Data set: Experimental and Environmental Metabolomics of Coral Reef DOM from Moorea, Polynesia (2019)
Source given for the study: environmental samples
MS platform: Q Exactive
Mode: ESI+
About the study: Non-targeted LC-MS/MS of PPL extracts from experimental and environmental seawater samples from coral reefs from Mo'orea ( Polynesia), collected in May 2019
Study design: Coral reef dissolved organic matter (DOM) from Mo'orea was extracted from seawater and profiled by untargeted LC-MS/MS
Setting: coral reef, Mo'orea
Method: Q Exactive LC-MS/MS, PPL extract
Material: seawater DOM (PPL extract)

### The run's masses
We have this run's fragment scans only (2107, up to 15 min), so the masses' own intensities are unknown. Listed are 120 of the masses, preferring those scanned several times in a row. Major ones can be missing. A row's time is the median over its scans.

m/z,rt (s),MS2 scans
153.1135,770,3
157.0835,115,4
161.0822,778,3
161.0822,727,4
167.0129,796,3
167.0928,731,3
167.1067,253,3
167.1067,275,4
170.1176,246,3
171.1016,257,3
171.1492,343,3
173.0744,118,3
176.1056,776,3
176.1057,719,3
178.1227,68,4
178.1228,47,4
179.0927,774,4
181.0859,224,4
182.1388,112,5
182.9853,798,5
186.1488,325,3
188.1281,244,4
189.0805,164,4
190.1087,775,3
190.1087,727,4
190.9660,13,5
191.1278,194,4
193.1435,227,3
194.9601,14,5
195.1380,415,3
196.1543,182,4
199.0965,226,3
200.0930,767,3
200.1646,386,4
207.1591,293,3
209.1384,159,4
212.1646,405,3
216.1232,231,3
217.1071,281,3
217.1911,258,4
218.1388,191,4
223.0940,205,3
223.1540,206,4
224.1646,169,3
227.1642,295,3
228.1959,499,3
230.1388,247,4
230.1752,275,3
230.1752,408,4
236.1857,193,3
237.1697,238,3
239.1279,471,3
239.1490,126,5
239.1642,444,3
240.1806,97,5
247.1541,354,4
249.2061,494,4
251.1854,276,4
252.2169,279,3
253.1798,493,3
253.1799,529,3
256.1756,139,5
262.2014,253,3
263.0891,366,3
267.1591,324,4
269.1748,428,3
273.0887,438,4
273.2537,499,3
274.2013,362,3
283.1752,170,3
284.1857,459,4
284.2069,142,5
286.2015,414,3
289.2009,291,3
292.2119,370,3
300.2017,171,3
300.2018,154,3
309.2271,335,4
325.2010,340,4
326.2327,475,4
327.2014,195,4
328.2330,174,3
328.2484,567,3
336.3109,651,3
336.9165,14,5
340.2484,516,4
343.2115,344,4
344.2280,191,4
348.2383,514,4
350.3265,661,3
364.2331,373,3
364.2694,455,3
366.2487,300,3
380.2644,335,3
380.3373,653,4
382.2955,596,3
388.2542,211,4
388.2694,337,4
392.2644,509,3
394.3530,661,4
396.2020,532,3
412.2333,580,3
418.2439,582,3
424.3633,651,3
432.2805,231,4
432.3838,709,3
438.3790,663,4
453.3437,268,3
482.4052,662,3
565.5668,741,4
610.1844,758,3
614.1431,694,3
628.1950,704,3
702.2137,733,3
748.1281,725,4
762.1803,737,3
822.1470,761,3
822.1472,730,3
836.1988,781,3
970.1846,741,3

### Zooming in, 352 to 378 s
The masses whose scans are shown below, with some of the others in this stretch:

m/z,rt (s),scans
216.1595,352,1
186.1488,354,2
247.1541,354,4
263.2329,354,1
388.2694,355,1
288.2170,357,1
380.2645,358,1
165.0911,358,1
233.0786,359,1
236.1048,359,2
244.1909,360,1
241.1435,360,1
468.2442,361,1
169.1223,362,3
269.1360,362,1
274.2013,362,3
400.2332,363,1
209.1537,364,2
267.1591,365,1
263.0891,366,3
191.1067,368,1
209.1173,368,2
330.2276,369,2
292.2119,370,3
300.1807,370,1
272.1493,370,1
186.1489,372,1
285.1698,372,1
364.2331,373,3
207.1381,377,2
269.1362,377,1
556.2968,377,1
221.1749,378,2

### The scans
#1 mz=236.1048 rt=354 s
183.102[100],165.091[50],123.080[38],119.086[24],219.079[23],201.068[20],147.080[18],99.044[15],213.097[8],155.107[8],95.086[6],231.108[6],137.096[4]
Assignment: Composition C10H19ClNO3+; not identified further.
Annotated peaks:
- 219.079: C10H16ClO3+ (NH3 lost)
- 201.068: C10H14ClO2+ (H2O + NH3 lost)
- 155.107: C9H15O2+ (CH4ClNO lost)
- 137.096: C9H13O+
- 123.080: C8H11O+
- 119.086: C9H11+
- 99.044: C5H7O2+ (C5H12ClNO lost)
- 95.086: C7H11+ (C3H8ClNO3 lost)

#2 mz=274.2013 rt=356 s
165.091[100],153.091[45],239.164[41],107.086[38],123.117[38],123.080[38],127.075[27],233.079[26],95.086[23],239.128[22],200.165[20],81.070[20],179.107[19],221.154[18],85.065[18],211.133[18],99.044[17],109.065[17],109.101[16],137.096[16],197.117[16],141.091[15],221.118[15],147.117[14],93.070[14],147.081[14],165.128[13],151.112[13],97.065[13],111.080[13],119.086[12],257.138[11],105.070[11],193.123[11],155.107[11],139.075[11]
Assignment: Tentative composition C14H28NO4+.
Annotated peaks:
- 239.164: C14H23O3+ (H2O + NH3 lost)
- 221.154: C14H21O2+ (2 H2O + NH3 lost)
- 211.133: C12H19O3+
- 200.165: C11H22NO2+ (C3H6O2 lost)
- 197.117: C11H17O3+
- 193.123: C12H17O2+
- 179.107: C11H15O2+
- 155.107: C9H15O2+ (C5H13NO2 lost)
- 147.117: C11H15+
- 147.081: C10H11O+
- 141.091: C8H13O2+ (C6H15NO2 lost)
- 139.075: C8H11O2+
- 137.096: C9H13O+
- 127.075: C7H11O2+ (C7H17NO2 lost)
- 123.117: C9H15+ (C5H13NO4 lost)
- 123.080: C8H11O+
- 119.086: C9H11+
- 111.080: C7H11O+ (C7H17NO3 lost)
- 109.101: C8H13+ (C6H15NO4 lost)
- 109.065: C7H9O+
- 107.086: C8H11+
- 105.070: C8H9+
- 99.044: C5H7O2+ (C9H21NO2 lost)
- 97.065: C6H9O+ (C8H19NO3 lost)
- 95.086: C7H11+ (C7H17NO4 lost)
- 93.070: C7H9+
- 85.065: C5H9O+ (C9H19NO3 lost)
- 81.070: C6H9+ (C8H19NO4 lost)

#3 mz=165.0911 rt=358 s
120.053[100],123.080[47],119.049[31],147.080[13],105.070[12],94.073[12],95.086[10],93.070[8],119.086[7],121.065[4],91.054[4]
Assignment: Ion C10H13O2+, likely [M+H]+ of C10H12O2; structure open.

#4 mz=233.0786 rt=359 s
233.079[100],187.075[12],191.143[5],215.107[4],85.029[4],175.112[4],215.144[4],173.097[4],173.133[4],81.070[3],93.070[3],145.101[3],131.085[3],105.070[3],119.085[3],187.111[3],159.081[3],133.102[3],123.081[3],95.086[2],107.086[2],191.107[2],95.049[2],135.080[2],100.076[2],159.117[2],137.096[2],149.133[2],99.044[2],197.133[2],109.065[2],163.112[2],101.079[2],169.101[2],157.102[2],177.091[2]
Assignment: Tentative composition C11H14NaO4+. This scan alone may not settle the call.

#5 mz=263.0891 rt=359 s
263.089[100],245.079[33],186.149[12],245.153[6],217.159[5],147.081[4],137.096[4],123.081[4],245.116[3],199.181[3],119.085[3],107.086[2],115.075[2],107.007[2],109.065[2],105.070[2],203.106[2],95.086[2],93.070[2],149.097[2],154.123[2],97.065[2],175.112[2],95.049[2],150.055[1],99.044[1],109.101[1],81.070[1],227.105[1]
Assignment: Ion C12H16NaO5+, likely [M+Na]+ of C12H16O5; structure open.
Annotated peaks:
- 263.089: C12H16NaO5+ (precursor)
- 245.079: C12H14NaO4+ (H2O lost)
- 149.097: C10H13O+ (C2H3NaO4 lost)
- 147.081: C10H11O+ (C2H5NaO4 lost)
- 137.096: C9H13O+ (C3H3NaO4 lost)
- 123.081: C8H11O+ (C4H5NaO4 lost)
- 119.085: C9H11+ (C3H5NaO5 lost)
- 115.075: C6H11O2+ (C6H5NaO3 lost)
- 109.101: C8H13+ (C4H3NaO5 lost)
- 109.065: C7H9O+ (C5H7NaO4 lost)
- 107.086: C8H11+ (C4H5NaO5 lost)
- 105.070: C8H9+ (C4H7NaO5 lost)
- 99.044: C5H7O2+ (C7H9NaO3 lost)
- 97.065: C6H9O+ (C6H7NaO4 lost)
- 95.086: C7H11+ (C5H5NaO5 lost)
- 95.049: C6H7O+ (C6H9NaO4 lost)
- 93.070: C7H9+ (C5H7NaO5 lost)
- 81.070: C6H9+ (C6H7NaO5 lost)

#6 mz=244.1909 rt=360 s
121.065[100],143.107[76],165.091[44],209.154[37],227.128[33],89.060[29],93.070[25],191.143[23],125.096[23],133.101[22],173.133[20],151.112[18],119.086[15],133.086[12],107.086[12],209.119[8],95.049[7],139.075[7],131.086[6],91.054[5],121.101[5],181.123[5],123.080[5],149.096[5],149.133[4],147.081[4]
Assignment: Tentative composition C13H26NO3+.
Annotated peaks:
- 209.154: C13H21O2+ (H2O + NH3 lost)
- 191.143: C13H19O+ (2 H2O + NH3 lost)
- 181.123: C11H17O2+
- 173.133: C13H17+
- 151.112: C10H15O+
- 149.133: C11H17+
- 149.096: C10H13O+
- 143.107: C8H15O2+ (C5H11NO lost)
- 133.101: C10H13+
- 131.086: C10H11+
- 125.096: C8H13O+ (C5H13NO2 lost)
- 123.080: C8H11O+
- 121.065: C8H9O+
- 119.086: C9H11+
- 107.086: C8H11+
- 95.049: C6H7O+
- 93.070: C7H9+
- 91.054: C7H7+

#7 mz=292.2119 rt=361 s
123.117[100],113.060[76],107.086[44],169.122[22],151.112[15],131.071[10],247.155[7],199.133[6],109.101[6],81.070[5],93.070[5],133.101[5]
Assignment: Tentative composition C14H30NO5+.
Annotated peaks:
- 247.155: C12H23O5+ (C2H7N lost)
- 199.133: C11H19O3+
- 151.112: C10H15O+
- 133.101: C10H13+
- 131.071: C6H11O3+ (C8H19NO2 lost)
- 123.117: C9H15+
- 113.060: C6H9O2+
- 109.101: C8H13+
- 107.086: C8H11+
- 93.070: C7H9+
- 81.070: C6H9+

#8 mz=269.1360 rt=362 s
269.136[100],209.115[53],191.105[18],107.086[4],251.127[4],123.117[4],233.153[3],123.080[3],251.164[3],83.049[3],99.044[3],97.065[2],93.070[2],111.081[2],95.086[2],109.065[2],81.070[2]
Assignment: Ion C12H22NaO5+, likely [M+Na]+ of C12H22O5; structure open.
Annotated peaks:
- 269.136: C12H22NaO5+ (precursor)
- 209.115: C10H18NaO3+ (C2H4O2 lost)
- 191.105: C10H16NaO2+ (C2H6O3 lost)
- 123.117: C9H15+ (C3H7NaO5 lost)
- 123.080: C8H11O+
- 111.081: C7H11O+ (C5H11NaO4 lost)
- 109.065: C7H9O+
- 107.086: C8H11+
- 99.044: C5H7O2+ (C7H15NaO3 lost)
- 97.065: C6H9O+ (C6H13NaO4 lost)
- 95.086: C7H11+ (C5H11NaO5 lost)
- 93.070: C7H9+
- 83.049: C5H7O+ (C7H15NaO4 lost)
- 81.070: C6H9+ (C6H13NaO5 lost)

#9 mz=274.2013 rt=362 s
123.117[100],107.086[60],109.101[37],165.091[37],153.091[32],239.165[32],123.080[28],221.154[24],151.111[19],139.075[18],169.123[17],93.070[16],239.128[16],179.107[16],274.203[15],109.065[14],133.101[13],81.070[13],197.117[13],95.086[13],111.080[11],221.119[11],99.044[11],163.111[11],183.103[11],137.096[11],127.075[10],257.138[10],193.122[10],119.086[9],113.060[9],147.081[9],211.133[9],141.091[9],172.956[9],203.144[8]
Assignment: Ion C14H28NO4+, likely [M+NH4]+ of C14H24O4; structure open.
Annotated peaks:
- 274.203: C14H28NO4+ (precursor)
- 239.165: C14H23O3+ (H2O + NH3 lost)
- 221.154: C14H21O2+ (2 H2O + NH3 lost)
- 211.133: C12H19O3+
- 203.144: C14H19O+
- 197.117: C11H17O3+
- 193.122: C12H17O2+
- 179.107: C11H15O2+
- 169.123: C10H17O2+ (C4H11NO2 lost)
- 163.111: C11H15O+
- 147.081: C10H11O+
- 141.091: C8H13O2+ (C6H15NO2 lost)
- 139.075: C8H11O2+
- 137.096: C9H13O+
- 133.101: C10H13+
- 127.075: C7H11O2+ (C7H17NO2 lost)
- 123.117: C9H15+ (C5H13NO4 lost)
- 123.080: C8H11O+
- 119.086: C9H11+
- 113.060: C6H9O2+ (C8H19NO2 lost)
- 111.080: C7H11O+ (C7H17NO3 lost)
- 109.101: C8H13+ (C6H15NO4 lost)
- 109.065: C7H9O+
- 107.086: C8H11+
- 99.044: C5H7O2+ (C9H21NO2 lost)
- 95.086: C7H11+ (C7H17NO4 lost)
- 93.070: C7H9+
- 81.070: C6H9+ (C8H19NO4 lost)

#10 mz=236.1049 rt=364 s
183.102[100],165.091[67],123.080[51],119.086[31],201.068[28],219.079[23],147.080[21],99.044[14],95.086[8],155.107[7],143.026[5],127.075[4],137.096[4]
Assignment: Composition C10H19ClNO3+; not identified further.
Annotated peaks:
- 219.079: C10H16ClO3+ (NH3 lost)
- 201.068: C10H14ClO2+ (H2O + NH3 lost)
- 155.107: C9H15O2+ (CH4ClNO lost)
- 143.026: C7H8ClO+
- 137.096: C9H13O+
- 127.075: C7H11O2+ (C3H8ClNO lost)
- 123.080: C8H11O+
- 119.086: C9H11+
- 99.044: C5H7O2+ (C5H12ClNO lost)
- 95.086: C7H11+ (C3H8ClNO3 lost)

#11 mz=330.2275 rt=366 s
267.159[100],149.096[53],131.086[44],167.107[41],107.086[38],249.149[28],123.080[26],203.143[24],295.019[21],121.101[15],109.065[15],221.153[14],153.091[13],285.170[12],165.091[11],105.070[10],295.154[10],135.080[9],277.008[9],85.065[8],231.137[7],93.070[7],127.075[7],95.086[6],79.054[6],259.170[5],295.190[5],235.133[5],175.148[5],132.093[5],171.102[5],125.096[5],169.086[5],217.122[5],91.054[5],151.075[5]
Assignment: Ion C17H32NO5+, likely [M+NH4]+ of C17H28O5; structure open.
Annotated peaks:
- 295.190: C17H27O4+ (H2O + NH3 lost)
- 285.170: C15H25O5+ (C2H7N lost)
- 267.159: C15H23O4+
- 259.170: C17H23O2+
- 249.149: C15H21O3+
- 235.133: C14H19O3+
- 231.137: C15H19O2+
- 221.153: C14H21O2+
- 217.122: C14H17O2+
- 203.143: C14H19O+
- 175.148: C13H19+
- 171.102: C9H15O3+ (C8H17NO2 lost)
- 169.086: C9H13O3+ (C8H19NO2 lost)
- 167.107: C10H15O2+ (C7H17NO3 lost)
- 165.091: C10H13O2+
- 153.091: C9H13O2+ (C8H19NO3 lost)
- 151.075: C9H11O2+
- 149.096: C10H13O+
- 135.080: C9H11O+
- 131.086: C10H11+
- 127.075: C7H11O2+
- 125.096: C8H13O+
- 123.080: C8H11O+
- 109.065: C7H9O+
- 107.086: C8H11+
- 105.070: C8H9+
- 95.086: C7H11+
- 93.070: C7H9+
- 91.054: C7H7+
- 85.065: C5H9O+
- 79.054: C6H7+

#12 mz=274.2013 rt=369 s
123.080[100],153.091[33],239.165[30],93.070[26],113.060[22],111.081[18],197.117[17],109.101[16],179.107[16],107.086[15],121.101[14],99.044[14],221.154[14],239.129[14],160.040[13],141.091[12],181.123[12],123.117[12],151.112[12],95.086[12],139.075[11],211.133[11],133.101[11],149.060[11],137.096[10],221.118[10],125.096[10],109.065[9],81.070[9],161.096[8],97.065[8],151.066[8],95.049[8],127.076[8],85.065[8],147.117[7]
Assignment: Ion C14H28NO4+, likely [M+NH4]+ of C14H24O4; structure open.
Annotated peaks:
- 239.165: C14H23O3+ (H2O + NH3 lost)
- 221.154: C14H21O2+ (2 H2O + NH3 lost)
- 211.133: C12H19O3+
- 197.117: C11H17O3+
- 181.123: C11H17O2+
- 179.107: C11H15O2+
- 161.096: C11H13O+
- 149.060: C9H9O2+
- 147.117: C11H15+
- 141.091: C8H13O2+ (C6H15NO2 lost)
- 139.075: C8H11O2+
- 137.096: C9H13O+
- 133.101: C10H13+
- 127.076: C7H11O2+ (C7H17NO2 lost)
- 125.096: C8H13O+ (C6H15NO3 lost)
- 123.117: C9H15+ (C5H13NO4 lost)
- 123.080: C8H11O+
- 113.060: C6H9O2+ (C8H19NO2 lost)
- 111.081: C7H11O+ (C7H17NO3 lost)
- 109.101: C8H13+ (C6H15NO4 lost)
- 109.065: C7H9O+
- 107.086: C8H11+
- 99.044: C5H7O2+ (C9H21NO2 lost)
- 97.065: C6H9O+ (C8H19NO3 lost)
- 95.086: C7H11+ (C7H17NO4 lost)
- 95.049: C6H7O+
- 93.070: C7H9+
- 85.065: C5H9O+ (C9H19NO3 lost)
- 81.070: C6H9+ (C8H19NO4 lost)

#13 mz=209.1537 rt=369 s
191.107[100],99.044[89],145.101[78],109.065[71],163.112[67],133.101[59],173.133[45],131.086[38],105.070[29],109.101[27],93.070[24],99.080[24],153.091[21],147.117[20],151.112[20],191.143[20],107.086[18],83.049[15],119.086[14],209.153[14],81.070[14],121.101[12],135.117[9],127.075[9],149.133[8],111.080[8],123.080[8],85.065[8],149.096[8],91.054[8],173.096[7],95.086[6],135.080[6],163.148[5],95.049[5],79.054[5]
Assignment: Ion C13H21O2+, likely [M+H]+ of C13H20O2; structure open.
Annotated peaks:
- 209.153: C13H21O2+ (precursor)
- 191.143: C13H19O+ (H2O lost)
- 173.133: C13H17+ (2 H2O lost)
- 163.148: C12H19+ (CH2O2 lost)
- 163.112: C11H15O+ (C2H6O lost)
- 153.091: C9H13O2+ (C4H8 lost)
- 151.112: C10H15O+ (C3H6O lost)
- 149.133: C11H17+ (C2H4O2 lost)
- 149.096: C10H13O+ (C3H8O lost)
- 147.117: C11H15+ (C2H6O2 lost)
- 145.101: C11H13+
- 135.117: C10H15+ (C3H6O2 lost)
- 135.080: C9H11O+ (C4H10O lost)
- 133.101: C10H13+ (C3H8O2 lost)
- 131.086: C10H11+
- 127.075: C7H11O2+ (C6H10 lost)
- 123.080: C8H11O+ (C5H10O lost)
- 119.086: C9H11+ (C4H10O2 lost)
- 111.080: C7H11O+ (C6H10O lost)
- 109.101: C8H13+ (C5H8O2 lost)
- 109.065: C7H9O+ (C6H12O lost)
- 107.086: C8H11+ (C5H10O2 lost)
- 105.070: C8H9+ (C5H12O2 lost)
- 99.080: C6H11O+ (C7H10O lost)
- 99.044: C5H7O2+ (C8H14 lost)
- 95.086: C7H11+ (C6H10O2 lost)
- 95.049: C6H7O+ (C7H14O lost)
- 93.070: C7H9+ (C6H12O2 lost)
- 91.054: C7H7+ (C6H14O2 lost)
- 85.065: C5H9O+ (C8H12O lost)
- 83.049: C5H7O+ (C8H14O lost)
- 81.070: C6H9+ (C7H12O2 lost)
- 79.054: C6H7+ (C7H14O2 lost)

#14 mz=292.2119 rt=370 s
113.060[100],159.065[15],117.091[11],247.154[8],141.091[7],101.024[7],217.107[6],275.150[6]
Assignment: Ion C14H30NO5+, likely [M+NH4]+ of C14H26O5; structure open.
Annotated peaks:
- 247.154: C12H23O5+ (C2H7N lost)
- 159.065: C7H11O4+
- 141.091: C8H13O2+
- 117.091: C6H13O2+ (C8H17NO3 lost)
- 113.060: C6H9O2+
- 101.024: C4H5O3+

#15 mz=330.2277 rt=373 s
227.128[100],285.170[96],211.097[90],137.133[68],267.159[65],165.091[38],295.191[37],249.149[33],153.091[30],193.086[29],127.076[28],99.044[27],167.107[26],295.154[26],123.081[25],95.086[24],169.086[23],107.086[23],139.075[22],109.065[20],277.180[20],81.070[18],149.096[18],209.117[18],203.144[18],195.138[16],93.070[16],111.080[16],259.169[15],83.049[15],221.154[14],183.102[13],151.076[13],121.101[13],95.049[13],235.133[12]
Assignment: Ion C17H32NO5+, likely [M+NH4]+ of C17H28O5; structure open.
Annotated peaks:
- 295.191: C17H27O4+ (H2O + NH3 lost)
- 285.170: C15H25O5+ (C2H7N lost)
- 277.180: C17H25O3+ (2 H2O + NH3 lost)
- 267.159: C15H23O4+
- 259.169: C17H23O2+
- 249.149: C15H21O3+
- 235.133: C14H19O3+
- 227.128: C12H19O4+ (C5H13NO lost)
- 221.154: C14H21O2+
- 203.144: C14H19O+
- 195.138: C12H19O2+ (C5H13NO3 lost)
- 183.102: C10H15O3+ (C7H17NO2 lost)
- 169.086: C9H13O3+ (C8H19NO2 lost)
- 167.107: C10H15O2+ (C7H17NO3 lost)
- 165.091: C10H13O2+
- 153.091: C9H13O2+ (C8H19NO3 lost)
- 151.076: C9H11O2+
- 149.096: C10H13O+
- 139.075: C8H11O2+ (C9H21NO3 lost)
- 137.133: C10H17+ (C7H15NO5 lost)
- 127.076: C7H11O2+
- 123.081: C8H11O+
- 111.080: C7H11O+
- 109.065: C7H9O+
- 107.086: C8H11+
- 99.044: C5H7O2+
- 95.086: C7H11+
- 95.049: C6H7O+
- 93.070: C7H9+
- 83.049: C5H7O+
- 81.070: C6H9+

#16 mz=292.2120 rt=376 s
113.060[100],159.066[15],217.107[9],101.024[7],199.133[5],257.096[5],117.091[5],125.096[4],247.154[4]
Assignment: Ion C14H30NO5+, likely [M+NH4]+ of C14H26O5; structure open.
Annotated peaks:
- 247.154: C12H23O5+ (C2H7N lost)
- 199.133: C11H19O3+
- 159.066: C7H11O4+
- 125.096: C8H13O+
- 117.091: C6H13O2+ (C8H17NO3 lost)
- 113.060: C6H9O2+
- 101.024: C4H5O3+

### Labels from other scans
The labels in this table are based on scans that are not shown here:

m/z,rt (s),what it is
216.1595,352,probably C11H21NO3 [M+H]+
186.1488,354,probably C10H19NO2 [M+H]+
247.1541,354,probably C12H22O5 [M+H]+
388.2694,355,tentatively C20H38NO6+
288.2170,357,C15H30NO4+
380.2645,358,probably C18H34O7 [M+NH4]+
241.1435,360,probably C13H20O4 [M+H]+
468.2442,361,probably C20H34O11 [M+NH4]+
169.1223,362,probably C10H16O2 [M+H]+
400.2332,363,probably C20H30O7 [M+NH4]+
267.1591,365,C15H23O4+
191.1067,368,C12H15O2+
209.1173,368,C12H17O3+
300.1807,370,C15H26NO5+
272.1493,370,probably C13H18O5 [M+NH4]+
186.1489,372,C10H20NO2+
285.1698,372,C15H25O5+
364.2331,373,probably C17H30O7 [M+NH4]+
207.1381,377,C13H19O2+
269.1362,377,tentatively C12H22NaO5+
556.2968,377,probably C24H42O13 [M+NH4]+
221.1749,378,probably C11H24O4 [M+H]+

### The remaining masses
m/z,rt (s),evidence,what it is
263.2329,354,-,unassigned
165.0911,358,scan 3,probably C10H12O2 [M+H]+
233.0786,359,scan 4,tentatively C11H14NaO4+
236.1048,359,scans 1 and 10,C10H19ClNO3+
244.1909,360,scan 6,tentatively C13H26NO3+
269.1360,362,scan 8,probably C12H22O5 [M+Na]+
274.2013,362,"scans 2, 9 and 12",probably C14H24O4 [M+NH4]+
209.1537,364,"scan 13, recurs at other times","probably C13H20O2 [M+H]+ (perhaps background, or a peak's tail)"
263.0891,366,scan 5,probably C12H16O5 [M+Na]+
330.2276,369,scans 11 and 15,probably C17H28O5 [M+NH4]+
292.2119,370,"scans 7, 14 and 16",probably C14H26O5 [M+NH4]+